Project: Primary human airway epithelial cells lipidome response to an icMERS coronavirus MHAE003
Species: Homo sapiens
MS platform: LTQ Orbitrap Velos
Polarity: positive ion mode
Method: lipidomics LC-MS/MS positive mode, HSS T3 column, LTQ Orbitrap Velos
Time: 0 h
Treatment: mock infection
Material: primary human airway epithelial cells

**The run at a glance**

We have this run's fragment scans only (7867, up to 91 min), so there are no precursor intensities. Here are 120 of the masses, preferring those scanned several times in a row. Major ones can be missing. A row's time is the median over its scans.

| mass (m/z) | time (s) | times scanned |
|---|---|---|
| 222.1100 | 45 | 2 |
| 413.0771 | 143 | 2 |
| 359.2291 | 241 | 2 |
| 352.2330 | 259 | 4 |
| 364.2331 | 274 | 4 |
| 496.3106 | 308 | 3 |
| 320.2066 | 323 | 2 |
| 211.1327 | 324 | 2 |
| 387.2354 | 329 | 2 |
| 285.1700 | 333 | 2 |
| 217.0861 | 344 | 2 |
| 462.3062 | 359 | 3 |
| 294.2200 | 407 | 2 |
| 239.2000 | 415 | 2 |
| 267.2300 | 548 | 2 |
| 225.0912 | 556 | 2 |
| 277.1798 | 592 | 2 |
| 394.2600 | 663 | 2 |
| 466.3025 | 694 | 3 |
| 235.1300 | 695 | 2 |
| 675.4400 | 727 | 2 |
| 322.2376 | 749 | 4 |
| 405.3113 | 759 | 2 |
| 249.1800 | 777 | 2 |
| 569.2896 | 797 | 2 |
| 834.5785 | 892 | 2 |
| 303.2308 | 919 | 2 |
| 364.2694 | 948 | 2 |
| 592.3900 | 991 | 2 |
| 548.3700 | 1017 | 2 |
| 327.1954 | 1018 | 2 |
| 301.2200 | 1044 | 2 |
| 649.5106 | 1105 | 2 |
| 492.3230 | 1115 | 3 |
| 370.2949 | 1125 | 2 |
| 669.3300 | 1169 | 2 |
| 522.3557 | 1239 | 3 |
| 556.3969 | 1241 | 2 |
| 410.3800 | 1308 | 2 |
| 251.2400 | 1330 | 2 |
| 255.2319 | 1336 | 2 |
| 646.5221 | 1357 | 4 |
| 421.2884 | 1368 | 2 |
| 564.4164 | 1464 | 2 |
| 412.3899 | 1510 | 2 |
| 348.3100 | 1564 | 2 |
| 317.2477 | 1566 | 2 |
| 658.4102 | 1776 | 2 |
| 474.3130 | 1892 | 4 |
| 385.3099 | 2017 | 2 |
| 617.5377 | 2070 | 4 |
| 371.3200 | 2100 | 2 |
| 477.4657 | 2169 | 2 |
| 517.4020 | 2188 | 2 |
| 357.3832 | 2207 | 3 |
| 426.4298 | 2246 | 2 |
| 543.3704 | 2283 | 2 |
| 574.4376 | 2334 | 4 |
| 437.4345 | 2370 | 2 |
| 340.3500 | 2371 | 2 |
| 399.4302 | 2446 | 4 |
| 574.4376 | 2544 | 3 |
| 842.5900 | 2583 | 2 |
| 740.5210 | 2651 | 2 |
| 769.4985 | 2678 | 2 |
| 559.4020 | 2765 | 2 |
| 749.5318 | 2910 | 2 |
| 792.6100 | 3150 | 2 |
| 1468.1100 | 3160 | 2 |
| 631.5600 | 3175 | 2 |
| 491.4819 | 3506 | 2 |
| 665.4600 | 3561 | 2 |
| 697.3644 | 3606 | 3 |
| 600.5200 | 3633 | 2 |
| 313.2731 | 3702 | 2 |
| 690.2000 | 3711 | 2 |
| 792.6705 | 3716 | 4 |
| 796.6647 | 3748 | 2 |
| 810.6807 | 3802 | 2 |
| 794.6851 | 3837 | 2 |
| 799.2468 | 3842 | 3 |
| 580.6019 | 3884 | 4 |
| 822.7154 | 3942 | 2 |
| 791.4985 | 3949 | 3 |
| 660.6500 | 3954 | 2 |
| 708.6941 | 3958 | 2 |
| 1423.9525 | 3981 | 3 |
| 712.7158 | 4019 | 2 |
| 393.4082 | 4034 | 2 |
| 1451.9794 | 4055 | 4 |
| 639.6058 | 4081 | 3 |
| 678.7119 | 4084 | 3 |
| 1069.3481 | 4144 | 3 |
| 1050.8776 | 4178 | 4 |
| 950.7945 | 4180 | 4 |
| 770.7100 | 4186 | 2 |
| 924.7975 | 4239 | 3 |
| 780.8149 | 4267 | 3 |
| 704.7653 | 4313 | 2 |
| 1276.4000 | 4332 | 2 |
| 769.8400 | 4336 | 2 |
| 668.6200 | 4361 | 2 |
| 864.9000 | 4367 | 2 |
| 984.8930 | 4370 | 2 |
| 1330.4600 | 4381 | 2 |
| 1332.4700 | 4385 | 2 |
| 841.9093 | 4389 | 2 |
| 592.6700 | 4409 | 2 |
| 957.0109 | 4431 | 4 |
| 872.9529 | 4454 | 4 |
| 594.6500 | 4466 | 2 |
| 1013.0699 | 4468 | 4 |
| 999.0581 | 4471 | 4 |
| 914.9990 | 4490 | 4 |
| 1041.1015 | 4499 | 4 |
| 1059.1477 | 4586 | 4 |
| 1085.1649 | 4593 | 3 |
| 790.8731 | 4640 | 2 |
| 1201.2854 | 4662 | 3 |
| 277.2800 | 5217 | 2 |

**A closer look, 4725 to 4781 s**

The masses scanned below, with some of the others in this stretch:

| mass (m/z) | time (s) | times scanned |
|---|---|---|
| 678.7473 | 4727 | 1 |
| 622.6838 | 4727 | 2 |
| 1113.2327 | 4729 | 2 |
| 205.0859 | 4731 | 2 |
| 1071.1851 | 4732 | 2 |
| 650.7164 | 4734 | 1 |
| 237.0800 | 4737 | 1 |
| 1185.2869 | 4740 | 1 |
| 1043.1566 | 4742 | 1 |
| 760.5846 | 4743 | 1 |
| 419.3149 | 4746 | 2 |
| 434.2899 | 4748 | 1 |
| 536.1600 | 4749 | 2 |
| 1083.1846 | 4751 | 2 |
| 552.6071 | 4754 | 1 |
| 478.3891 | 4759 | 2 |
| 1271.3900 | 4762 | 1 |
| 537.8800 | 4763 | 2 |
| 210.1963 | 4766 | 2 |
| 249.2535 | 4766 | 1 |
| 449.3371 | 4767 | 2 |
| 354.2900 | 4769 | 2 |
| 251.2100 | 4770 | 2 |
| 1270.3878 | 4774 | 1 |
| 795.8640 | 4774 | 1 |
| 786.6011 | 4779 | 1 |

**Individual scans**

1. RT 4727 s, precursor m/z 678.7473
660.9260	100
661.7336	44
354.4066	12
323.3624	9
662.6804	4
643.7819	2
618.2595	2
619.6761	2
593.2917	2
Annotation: Reads as inorganic or metal-containing ion. A better scan would help confirm this.

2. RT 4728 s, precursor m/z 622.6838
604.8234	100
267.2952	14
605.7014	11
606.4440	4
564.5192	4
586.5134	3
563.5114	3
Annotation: Ion formula probably C42H88NO+. A better scan would help confirm this.

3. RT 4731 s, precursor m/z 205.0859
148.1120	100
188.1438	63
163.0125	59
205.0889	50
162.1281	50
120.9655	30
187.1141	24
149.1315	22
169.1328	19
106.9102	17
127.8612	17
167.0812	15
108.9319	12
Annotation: Ion formula probably C12H13O3+. A better scan would help confirm this.

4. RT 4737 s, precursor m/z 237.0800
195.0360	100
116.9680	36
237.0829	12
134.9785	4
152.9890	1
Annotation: Reads as inorganic or metal-containing ion.

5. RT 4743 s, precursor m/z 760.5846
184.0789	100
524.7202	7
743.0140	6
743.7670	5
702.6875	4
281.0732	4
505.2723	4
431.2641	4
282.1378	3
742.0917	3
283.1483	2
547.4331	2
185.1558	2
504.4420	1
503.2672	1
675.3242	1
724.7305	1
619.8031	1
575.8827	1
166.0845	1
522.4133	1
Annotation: Composition C42H83NO8P+; not identified further. Much of the strong signal is not assigned to this ion.

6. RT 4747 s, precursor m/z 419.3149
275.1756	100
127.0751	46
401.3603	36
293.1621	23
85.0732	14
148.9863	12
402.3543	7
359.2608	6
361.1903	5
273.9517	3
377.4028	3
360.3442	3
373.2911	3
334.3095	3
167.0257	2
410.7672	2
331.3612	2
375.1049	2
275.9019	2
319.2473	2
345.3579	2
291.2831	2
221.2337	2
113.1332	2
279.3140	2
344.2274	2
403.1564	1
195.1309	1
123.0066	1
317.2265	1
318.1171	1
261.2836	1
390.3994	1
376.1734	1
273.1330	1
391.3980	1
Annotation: Ion formula probably C26H43O4+. A better scan would help confirm this. Much of the strong signal is not assigned to this ion.

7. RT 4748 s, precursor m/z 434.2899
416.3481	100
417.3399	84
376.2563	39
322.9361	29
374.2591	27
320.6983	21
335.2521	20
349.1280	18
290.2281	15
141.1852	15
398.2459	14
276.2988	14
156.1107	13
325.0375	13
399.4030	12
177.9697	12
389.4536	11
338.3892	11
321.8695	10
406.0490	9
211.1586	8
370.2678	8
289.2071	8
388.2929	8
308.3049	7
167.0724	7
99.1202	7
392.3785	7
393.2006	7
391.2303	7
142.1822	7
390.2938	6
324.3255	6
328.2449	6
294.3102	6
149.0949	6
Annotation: Ion formula probably C25H40NO5+. A better scan would help confirm this. Much of the strong signal is not assigned to this ion.

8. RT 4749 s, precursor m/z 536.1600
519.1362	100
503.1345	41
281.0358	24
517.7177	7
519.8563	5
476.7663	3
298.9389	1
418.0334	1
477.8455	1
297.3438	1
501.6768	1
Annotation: Reads as siloxane background ion. A better scan would help confirm this.

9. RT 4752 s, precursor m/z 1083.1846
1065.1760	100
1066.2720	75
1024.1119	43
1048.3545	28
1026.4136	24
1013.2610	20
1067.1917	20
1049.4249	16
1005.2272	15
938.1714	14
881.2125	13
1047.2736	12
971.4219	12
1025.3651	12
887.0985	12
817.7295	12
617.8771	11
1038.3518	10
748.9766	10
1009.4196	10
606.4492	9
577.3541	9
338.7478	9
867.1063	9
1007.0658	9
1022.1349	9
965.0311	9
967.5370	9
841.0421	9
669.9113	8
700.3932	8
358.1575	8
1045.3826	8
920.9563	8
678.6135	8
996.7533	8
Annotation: Precursor loses H2O to 1065.1760, C3H9N to 1024.1119.

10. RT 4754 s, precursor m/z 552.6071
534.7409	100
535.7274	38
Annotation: Reads as inorganic or metal-containing ion. A better scan would help confirm this.

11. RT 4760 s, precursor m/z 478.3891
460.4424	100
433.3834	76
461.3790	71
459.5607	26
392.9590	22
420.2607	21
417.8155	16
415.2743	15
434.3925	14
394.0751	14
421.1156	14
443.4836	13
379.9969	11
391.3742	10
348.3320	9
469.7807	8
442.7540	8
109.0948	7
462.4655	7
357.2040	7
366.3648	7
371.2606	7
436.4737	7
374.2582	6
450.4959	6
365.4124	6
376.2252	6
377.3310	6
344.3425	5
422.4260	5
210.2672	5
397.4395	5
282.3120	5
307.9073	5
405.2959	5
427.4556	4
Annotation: Ion formula probably C29H52NO4+. Much of the strong signal is not assigned to this ion.

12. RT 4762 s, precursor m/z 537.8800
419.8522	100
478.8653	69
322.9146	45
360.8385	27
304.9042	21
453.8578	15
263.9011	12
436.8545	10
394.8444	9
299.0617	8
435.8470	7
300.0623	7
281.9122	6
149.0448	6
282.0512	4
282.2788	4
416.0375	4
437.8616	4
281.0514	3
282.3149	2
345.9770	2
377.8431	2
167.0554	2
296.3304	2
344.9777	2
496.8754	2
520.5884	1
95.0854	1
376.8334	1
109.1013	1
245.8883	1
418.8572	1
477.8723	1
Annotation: Reads as inorganic or metal-containing ion.

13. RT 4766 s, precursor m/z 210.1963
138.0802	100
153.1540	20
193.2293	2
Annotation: Composition C12H24N3+; not identified further. A better scan would help confirm this. Much of the strong signal is not assigned to this ion.

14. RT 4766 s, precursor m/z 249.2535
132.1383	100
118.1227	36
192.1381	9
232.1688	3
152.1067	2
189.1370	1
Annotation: Small ions: 132.1383 C7H18NO+, 118.1227 C6H16NO+.

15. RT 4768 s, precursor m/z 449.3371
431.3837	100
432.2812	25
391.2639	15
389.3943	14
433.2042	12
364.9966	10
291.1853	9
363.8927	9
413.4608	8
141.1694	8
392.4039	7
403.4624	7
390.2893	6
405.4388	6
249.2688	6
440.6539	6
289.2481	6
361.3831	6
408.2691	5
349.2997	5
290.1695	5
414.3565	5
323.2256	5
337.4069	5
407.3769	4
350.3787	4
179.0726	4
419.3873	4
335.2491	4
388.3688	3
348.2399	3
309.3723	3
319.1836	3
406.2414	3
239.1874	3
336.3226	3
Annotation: Ion formula probably C26H45N2O4+. A better scan would help confirm this. Much of the strong signal is not assigned to this ion.

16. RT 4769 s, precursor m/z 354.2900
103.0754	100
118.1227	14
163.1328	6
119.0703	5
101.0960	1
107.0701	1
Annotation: Small ions: 119.0703 C5H11O3+, 118.1227 C6H16NO+.

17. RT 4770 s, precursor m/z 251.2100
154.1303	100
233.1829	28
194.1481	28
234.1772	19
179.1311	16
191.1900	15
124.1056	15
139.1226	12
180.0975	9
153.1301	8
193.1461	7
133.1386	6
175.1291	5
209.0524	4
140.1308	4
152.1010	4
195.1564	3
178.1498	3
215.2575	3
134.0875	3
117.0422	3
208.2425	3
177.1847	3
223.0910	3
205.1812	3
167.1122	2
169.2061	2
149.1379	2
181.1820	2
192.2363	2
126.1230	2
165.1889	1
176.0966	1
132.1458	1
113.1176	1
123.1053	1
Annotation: Precursor loses C2H4O2 to 191.1900. Small ions: 139.1226 C8H15N2+.

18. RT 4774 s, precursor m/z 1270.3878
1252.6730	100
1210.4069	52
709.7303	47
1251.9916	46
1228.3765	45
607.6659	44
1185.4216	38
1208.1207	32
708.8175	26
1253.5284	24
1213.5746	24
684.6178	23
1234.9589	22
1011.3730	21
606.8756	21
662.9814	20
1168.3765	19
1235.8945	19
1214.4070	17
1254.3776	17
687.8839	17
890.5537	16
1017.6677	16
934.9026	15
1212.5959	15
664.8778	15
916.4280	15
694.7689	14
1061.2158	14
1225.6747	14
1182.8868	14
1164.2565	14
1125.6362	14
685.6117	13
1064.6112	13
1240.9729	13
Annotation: Precursor loses C2H2O to 1228.3765.

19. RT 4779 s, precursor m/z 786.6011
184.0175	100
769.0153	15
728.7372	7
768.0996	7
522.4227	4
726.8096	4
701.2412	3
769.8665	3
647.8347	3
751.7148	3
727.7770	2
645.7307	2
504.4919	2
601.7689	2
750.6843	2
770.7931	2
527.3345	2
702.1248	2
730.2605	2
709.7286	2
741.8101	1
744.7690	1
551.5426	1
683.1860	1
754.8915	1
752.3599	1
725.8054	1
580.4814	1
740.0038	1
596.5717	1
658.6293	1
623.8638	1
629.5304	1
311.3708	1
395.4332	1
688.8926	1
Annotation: Ion formula probably C44H85NO8P+.

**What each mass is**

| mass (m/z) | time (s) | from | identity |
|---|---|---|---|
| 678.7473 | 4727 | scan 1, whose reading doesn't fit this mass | unassigned |
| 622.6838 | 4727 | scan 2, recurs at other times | tentatively C42H88NO+ (perhaps background, or a peak's tail) |
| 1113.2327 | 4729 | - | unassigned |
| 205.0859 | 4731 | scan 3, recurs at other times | tentatively C12H13O3+ (perhaps background, or a peak's tail) |
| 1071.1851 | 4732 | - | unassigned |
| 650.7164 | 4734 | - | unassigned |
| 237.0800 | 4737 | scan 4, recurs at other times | probably an inorganic or metal-containing ion (perhaps background, or a peak's tail) |
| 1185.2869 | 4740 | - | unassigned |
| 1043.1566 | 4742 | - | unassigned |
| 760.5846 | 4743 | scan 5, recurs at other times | probably C42H83NO8P+ (the spectrum may be mixed) (perhaps background, or a peak's tail) |
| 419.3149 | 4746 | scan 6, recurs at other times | tentatively C26H43O4+ (the spectrum may be mixed) (perhaps background, or a peak's tail) |
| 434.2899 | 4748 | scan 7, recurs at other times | tentatively C25H40NO5+ (the spectrum may be mixed) (perhaps background, or a peak's tail) |
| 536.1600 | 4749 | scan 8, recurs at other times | probably a siloxane background ion (perhaps background, or a peak's tail) |
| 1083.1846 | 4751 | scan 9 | unassigned |
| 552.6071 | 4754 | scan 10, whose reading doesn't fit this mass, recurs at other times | unassigned (perhaps background, or a peak's tail) |
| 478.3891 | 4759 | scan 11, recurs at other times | tentatively C29H52NO4+ (the spectrum may be mixed) (perhaps background, or a peak's tail) |
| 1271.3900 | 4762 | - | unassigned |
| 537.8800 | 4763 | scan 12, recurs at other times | probably an inorganic or metal-containing ion (perhaps background, or a peak's tail) |
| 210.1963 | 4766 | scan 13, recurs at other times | probably C12H24N3+ (the spectrum may be mixed) (perhaps background, or a peak's tail) |
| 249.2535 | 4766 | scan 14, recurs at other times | unassigned (perhaps background, or a peak's tail) |
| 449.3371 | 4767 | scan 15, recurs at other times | tentatively C26H45N2O4+ (the spectrum may be mixed) (perhaps background, or a peak's tail) |
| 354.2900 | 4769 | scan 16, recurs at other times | unassigned (perhaps background, or a peak's tail) |
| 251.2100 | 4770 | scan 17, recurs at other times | unassigned (perhaps background, or a peak's tail) |
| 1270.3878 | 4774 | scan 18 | unassigned |
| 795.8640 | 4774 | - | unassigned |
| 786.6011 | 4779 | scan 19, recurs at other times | tentatively C44H85NO8P+ (perhaps background, or a peak's tail) |